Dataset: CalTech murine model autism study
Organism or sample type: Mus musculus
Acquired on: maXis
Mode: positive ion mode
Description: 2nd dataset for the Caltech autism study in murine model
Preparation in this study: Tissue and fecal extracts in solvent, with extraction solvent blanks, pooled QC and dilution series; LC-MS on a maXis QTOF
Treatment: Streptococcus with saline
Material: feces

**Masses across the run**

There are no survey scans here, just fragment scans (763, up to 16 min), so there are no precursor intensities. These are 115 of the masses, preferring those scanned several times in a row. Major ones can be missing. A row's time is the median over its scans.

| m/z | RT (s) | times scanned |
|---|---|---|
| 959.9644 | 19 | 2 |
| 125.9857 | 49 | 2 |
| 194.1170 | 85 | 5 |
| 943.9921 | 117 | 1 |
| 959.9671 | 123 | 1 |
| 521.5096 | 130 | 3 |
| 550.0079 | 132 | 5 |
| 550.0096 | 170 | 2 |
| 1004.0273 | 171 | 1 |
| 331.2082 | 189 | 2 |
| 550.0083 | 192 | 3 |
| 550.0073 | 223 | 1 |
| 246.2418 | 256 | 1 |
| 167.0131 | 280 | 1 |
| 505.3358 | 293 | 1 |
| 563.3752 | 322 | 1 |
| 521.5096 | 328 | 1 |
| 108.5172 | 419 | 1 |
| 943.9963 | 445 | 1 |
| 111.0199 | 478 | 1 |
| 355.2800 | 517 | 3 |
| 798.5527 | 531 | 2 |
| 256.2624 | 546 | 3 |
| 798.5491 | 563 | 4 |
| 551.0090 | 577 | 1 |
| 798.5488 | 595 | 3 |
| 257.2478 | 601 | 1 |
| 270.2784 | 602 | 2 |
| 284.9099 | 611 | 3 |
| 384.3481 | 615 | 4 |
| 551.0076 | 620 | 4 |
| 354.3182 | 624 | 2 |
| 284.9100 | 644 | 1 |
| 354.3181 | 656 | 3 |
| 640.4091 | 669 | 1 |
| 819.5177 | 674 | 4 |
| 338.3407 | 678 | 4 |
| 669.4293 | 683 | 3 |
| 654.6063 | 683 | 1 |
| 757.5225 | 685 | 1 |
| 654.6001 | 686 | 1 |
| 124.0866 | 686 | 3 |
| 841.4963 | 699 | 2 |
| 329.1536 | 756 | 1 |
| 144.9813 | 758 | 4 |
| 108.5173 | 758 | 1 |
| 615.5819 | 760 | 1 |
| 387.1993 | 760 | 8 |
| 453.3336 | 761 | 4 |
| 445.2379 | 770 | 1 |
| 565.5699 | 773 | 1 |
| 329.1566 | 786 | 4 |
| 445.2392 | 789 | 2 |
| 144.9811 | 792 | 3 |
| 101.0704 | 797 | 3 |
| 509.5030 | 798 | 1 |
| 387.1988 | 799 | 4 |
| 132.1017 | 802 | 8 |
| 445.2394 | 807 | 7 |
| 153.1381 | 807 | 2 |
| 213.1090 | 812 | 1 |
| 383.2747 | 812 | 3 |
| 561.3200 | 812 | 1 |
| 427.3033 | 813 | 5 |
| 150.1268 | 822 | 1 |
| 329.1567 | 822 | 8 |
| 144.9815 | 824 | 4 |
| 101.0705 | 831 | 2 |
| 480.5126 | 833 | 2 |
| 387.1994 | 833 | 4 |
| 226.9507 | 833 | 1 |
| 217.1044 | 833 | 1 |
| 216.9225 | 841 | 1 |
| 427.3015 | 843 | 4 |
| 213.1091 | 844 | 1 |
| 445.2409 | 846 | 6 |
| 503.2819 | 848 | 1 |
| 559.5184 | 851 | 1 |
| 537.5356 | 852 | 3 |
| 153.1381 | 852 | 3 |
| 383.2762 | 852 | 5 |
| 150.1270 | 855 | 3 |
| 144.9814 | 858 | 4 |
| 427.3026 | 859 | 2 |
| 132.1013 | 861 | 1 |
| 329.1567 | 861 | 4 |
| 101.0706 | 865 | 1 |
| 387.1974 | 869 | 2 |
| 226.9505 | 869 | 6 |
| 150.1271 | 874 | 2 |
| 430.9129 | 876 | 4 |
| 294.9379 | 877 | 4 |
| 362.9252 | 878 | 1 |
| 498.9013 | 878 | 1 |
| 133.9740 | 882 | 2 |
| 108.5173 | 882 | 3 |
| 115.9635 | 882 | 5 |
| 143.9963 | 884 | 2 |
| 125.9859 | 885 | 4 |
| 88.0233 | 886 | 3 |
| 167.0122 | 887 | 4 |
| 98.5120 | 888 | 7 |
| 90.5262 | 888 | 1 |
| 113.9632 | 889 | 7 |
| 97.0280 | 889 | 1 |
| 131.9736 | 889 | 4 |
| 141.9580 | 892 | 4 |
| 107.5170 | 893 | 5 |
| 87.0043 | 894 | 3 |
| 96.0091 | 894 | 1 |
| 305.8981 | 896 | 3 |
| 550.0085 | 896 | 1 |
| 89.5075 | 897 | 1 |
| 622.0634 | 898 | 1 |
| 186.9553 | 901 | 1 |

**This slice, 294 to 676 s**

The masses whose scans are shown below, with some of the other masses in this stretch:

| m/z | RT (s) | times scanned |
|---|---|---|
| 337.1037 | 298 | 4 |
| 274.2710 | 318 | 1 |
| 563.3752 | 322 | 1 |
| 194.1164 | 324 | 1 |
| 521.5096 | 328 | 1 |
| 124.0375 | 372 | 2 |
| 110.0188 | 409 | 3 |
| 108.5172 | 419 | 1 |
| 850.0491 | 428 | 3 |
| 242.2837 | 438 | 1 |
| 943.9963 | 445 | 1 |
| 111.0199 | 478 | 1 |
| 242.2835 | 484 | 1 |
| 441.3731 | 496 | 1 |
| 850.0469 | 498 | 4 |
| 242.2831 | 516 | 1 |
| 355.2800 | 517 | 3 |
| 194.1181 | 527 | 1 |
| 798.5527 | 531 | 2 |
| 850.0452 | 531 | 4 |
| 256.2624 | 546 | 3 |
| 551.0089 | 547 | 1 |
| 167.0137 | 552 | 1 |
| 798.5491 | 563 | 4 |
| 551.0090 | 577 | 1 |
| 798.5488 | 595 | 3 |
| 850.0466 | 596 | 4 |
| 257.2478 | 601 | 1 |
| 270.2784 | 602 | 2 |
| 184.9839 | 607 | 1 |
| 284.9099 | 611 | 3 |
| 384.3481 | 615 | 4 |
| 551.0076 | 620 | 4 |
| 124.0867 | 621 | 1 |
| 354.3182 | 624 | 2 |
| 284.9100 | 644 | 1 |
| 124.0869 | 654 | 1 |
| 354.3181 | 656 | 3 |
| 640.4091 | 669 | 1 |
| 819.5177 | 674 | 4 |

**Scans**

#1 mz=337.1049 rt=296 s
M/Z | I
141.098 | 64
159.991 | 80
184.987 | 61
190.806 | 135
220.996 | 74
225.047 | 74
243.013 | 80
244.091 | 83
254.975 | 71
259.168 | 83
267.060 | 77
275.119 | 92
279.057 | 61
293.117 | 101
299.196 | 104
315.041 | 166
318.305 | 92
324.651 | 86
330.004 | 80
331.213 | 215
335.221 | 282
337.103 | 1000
Precursor loses CO2 to 293.117.

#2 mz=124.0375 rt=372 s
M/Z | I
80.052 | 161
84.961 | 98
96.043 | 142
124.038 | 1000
Likely formula C6H5NO2 ([M+H]+, ion C6H6NO2+).

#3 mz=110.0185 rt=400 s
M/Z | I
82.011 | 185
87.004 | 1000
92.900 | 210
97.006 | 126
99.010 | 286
Likely inorganic or metal-containing ion. A better scan would help confirm this. (p = 0.80)

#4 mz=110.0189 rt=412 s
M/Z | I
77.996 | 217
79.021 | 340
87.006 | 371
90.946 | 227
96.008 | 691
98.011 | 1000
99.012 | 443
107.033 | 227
Likely inorganic or metal-containing ion. A better scan would help confirm this. (p = 0.78)

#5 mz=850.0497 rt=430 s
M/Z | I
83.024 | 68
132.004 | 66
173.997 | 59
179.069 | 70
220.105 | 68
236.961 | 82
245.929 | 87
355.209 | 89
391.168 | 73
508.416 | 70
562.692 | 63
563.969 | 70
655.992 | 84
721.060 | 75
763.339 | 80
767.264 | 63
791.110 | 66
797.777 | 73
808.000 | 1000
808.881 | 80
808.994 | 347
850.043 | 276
Precursor loses C3H6 to 808.000.

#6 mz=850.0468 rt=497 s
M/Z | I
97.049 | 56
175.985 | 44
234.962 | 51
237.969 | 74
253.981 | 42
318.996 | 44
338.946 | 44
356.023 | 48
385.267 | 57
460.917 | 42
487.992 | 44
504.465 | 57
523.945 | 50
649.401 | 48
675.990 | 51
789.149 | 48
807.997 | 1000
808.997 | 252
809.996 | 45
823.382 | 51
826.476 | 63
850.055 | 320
Precursor loses C3H6 to 807.997.

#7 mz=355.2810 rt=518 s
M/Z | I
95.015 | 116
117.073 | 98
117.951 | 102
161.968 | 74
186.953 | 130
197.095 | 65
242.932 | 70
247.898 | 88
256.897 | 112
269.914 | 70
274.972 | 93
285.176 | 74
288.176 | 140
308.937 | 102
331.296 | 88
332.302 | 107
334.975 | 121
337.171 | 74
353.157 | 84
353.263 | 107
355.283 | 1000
Ion formula probably C21H39O4+. A better scan would help confirm this.

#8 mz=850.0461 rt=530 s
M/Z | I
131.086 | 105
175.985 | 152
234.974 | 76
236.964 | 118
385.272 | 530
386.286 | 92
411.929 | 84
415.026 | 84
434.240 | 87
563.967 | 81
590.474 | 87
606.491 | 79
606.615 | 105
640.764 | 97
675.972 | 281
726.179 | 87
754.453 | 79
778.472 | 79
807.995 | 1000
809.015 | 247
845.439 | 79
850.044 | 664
Precursor loses C3H6 to 807.995.

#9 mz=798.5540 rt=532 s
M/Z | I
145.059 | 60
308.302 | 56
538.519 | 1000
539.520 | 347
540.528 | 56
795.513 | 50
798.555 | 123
Tentatively the lipid PI-Cer 34:0;O3 (C40H80NO12P, [M+H]+). A better scan would help confirm this. (p = 0.56).
Peaks:
  538.519 = C34H68NO3+
  798.555 = precursor

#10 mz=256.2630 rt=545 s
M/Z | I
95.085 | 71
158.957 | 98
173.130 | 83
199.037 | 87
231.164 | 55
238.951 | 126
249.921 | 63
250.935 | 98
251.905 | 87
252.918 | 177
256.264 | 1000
Ion formula probably C16H34NO+. A better scan would help confirm this.

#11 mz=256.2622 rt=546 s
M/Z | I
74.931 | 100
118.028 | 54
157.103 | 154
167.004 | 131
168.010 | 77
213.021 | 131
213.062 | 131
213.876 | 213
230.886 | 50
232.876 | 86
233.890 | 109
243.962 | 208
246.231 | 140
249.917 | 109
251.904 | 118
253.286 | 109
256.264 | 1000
Ion formula probably C16H34NO+. A better scan would help confirm this. Some main peaks are unassigned, so the spectrum may be mixed.

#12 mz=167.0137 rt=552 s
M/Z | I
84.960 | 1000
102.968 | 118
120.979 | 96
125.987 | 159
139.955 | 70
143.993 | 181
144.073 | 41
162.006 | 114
Probably not a sample metabolite as such: manganese adduct ion, MnC6H10NO+. (p = 0.63)

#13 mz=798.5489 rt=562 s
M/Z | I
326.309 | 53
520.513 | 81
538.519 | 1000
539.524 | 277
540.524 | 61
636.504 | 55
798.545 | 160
Probably PI-Cer 34:0;O3, C40H80NO12P, as [M+H]+. (p = 0.73).
Peaks:
  538.519 = C34H68NO3+
  636.504 = C34H70NO9+
  798.545 = precursor

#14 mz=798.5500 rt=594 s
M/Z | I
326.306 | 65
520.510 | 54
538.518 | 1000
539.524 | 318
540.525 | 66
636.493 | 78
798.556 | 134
Probably PI-Cer 34:0;O3, C40H80NO12P, as [M+H]+. (p = 0.72).
Peaks:
  326.306 = C20H40NO2+
  520.510 = C34H66NO2+
  538.518 = C34H68NO3+
  636.493 = C34H71NO7P+
  798.556 = precursor

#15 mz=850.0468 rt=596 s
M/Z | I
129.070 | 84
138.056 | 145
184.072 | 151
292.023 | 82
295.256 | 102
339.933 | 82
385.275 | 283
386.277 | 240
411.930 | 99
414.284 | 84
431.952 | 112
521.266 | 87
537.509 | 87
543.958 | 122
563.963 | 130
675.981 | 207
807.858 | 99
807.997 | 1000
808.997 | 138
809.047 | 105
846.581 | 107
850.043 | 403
Precursor loses C3H6 to 807.997.

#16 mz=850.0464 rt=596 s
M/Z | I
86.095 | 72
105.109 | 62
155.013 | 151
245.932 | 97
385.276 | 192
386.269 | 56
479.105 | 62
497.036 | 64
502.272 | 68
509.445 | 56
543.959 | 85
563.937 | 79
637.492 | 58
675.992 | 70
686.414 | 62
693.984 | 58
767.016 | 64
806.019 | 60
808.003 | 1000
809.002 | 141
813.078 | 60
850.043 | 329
Precursor loses C3H6 to 808.003.

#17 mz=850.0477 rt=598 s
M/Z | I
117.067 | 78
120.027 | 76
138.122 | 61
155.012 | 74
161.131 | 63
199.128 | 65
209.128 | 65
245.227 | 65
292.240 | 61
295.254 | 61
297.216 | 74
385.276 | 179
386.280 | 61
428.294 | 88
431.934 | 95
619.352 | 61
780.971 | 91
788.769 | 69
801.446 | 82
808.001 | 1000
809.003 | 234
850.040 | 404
Precursor loses C3H6 to 808.001.

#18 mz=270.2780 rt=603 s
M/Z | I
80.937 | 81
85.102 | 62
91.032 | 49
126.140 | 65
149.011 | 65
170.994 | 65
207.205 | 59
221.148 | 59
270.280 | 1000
Ion formula probably C17H36NO+. A better scan would help confirm this.

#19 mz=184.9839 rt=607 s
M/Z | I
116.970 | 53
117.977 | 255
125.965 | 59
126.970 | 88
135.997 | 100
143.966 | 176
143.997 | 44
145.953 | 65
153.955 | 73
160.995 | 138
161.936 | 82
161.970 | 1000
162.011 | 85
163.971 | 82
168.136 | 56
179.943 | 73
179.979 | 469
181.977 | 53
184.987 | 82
Likely inorganic or metal-containing ion. A better scan would help confirm this. (p = 0.72)

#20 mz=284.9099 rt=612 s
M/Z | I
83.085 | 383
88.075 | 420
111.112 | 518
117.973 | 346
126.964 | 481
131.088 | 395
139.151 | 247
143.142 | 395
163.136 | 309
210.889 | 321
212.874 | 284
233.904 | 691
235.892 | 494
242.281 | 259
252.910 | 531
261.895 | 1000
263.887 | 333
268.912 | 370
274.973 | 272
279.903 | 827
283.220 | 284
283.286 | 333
No confident match or formula.

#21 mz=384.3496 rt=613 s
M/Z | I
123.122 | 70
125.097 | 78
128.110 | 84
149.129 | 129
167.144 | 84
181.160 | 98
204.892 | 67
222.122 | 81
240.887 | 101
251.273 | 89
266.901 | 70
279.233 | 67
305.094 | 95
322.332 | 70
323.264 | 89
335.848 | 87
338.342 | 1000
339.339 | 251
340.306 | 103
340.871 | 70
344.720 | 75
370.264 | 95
[M+H]+ of C23H45NO3; a weak lead is 4-hydroxy-1-octadecylpyrrolidine-2-carboxylic acid, CCCCCCCCCCCCCCCCCCN1CC(O)CC1C(=O)O or something close to it. A better scan would help confirm this. (p = 0.52).
Chance of each structure for C23H45NO3 [M+H]+:
  4-hydroxy-1-octadecylpyrrolidine-2-carboxylic acid, CCCCCCCCCCCCCCCCCCN1CC(O)CC1C(=O)O: 14%
  other: 86%
Peaks:
  167.144 = C11H19O+
  251.273 = C18H35+
  338.342 = C22H44NO+

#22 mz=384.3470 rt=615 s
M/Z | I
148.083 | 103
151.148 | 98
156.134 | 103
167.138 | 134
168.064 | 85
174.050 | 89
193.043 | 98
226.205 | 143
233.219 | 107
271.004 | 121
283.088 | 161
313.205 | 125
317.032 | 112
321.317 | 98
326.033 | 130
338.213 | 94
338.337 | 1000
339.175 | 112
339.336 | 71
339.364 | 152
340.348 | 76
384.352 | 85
Ion formula probably C23H46NO3+.

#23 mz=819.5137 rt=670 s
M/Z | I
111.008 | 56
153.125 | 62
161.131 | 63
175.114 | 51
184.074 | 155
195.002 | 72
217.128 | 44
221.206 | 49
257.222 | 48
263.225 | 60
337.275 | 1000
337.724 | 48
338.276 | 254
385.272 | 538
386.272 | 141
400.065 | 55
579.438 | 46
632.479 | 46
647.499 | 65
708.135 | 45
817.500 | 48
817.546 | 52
Ion formula probably C46H76O10P+.
Peaks:
  111.008 = C5H3O3+
  337.275 = C21H37O3+

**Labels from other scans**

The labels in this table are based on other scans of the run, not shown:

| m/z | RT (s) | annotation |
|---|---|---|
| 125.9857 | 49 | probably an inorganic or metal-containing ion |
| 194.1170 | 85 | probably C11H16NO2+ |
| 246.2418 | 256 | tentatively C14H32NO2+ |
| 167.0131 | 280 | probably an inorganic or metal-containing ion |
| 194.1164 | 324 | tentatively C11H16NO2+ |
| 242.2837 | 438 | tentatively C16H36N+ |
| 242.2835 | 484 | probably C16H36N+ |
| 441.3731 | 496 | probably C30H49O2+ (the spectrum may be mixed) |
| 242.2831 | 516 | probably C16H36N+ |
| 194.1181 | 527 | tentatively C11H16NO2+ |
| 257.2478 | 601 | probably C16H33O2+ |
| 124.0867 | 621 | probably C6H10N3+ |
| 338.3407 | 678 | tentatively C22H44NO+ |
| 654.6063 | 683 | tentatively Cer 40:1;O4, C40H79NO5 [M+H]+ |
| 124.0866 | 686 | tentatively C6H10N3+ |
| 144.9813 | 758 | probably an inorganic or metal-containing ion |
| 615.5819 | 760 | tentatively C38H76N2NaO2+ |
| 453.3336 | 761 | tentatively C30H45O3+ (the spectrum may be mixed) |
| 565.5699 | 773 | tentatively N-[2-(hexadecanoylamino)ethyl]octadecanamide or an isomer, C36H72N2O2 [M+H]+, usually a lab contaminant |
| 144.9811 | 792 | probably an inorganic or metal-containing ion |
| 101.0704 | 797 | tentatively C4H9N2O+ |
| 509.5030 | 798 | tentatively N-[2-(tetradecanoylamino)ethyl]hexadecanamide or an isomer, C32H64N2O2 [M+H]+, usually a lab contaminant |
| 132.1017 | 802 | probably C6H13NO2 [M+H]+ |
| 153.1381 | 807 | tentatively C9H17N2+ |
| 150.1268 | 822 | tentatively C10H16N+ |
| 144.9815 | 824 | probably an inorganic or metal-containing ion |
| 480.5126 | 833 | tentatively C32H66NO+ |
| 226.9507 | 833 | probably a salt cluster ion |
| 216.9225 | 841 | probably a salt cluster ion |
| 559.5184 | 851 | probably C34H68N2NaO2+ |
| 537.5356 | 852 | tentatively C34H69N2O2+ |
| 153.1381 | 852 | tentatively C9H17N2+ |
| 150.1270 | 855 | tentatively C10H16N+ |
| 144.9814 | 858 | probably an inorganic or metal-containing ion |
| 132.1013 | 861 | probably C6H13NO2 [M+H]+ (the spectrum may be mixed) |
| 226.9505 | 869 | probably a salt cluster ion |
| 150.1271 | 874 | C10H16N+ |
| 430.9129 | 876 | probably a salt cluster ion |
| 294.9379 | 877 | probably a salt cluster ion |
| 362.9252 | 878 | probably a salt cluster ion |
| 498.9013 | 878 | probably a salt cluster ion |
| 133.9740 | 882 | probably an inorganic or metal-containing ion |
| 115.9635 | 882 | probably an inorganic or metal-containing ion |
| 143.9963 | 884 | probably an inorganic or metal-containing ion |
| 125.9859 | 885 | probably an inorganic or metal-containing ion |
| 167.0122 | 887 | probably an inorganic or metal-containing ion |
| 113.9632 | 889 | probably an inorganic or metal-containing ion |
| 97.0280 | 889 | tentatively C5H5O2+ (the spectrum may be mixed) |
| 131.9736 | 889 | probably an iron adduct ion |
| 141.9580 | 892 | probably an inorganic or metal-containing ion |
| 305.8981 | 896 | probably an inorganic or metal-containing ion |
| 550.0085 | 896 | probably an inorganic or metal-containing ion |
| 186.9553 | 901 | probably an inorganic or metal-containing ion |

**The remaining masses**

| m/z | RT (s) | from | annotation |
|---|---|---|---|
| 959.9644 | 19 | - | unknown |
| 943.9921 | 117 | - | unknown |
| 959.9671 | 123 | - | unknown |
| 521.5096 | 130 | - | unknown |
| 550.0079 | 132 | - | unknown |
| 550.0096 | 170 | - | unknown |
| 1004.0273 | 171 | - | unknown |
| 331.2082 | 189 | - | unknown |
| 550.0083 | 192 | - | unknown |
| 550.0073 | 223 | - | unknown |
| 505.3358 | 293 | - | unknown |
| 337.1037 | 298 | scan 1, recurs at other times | unknown (perhaps background, or a peak's tail) |
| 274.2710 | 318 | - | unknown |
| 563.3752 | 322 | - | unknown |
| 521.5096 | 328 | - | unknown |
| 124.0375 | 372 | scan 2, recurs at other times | probably C6H5NO2 [M+H]+ (perhaps background, or a peak's tail) |
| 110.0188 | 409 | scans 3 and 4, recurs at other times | probably an inorganic or metal-containing ion (perhaps background, or a peak's tail) |
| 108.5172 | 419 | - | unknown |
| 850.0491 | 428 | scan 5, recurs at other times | unknown (perhaps background, or a peak's tail) |
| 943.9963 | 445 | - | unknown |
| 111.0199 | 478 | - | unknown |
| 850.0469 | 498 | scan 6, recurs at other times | unknown (perhaps background, or a peak's tail) |
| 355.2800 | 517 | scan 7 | tentatively C21H39O4+ |
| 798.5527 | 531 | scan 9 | tentatively PI-Cer 34:0;O3, C40H80NO12P [M+H]+ |
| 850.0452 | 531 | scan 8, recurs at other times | unknown (perhaps background, or a peak's tail) |
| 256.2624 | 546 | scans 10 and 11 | tentatively C16H34NO+ |
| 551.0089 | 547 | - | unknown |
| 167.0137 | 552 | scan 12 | probably a manganese adduct ion |
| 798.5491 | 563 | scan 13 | likely PI-Cer 34:0;O3, C40H80NO12P [M+H]+ |
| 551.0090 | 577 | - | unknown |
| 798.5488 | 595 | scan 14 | likely PI-Cer 34:0;O3, C40H80NO12P [M+H]+ |
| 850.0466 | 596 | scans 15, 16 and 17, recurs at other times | unknown (perhaps background, or a peak's tail) |
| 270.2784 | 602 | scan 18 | tentatively C17H36NO+ |
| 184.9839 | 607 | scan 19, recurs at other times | probably an inorganic or metal-containing ion (perhaps background, or a peak's tail) |
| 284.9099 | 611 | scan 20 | unknown |
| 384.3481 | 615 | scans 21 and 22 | tentatively 4-hydroxy-1-octadecylpyrrolidine-2-carboxylic acid or an isomer, C23H45NO3 [M+H]+ |
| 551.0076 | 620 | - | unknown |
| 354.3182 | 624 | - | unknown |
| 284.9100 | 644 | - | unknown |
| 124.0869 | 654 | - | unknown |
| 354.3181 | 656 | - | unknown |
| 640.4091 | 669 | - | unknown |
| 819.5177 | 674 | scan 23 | tentatively C46H76O10P+ |
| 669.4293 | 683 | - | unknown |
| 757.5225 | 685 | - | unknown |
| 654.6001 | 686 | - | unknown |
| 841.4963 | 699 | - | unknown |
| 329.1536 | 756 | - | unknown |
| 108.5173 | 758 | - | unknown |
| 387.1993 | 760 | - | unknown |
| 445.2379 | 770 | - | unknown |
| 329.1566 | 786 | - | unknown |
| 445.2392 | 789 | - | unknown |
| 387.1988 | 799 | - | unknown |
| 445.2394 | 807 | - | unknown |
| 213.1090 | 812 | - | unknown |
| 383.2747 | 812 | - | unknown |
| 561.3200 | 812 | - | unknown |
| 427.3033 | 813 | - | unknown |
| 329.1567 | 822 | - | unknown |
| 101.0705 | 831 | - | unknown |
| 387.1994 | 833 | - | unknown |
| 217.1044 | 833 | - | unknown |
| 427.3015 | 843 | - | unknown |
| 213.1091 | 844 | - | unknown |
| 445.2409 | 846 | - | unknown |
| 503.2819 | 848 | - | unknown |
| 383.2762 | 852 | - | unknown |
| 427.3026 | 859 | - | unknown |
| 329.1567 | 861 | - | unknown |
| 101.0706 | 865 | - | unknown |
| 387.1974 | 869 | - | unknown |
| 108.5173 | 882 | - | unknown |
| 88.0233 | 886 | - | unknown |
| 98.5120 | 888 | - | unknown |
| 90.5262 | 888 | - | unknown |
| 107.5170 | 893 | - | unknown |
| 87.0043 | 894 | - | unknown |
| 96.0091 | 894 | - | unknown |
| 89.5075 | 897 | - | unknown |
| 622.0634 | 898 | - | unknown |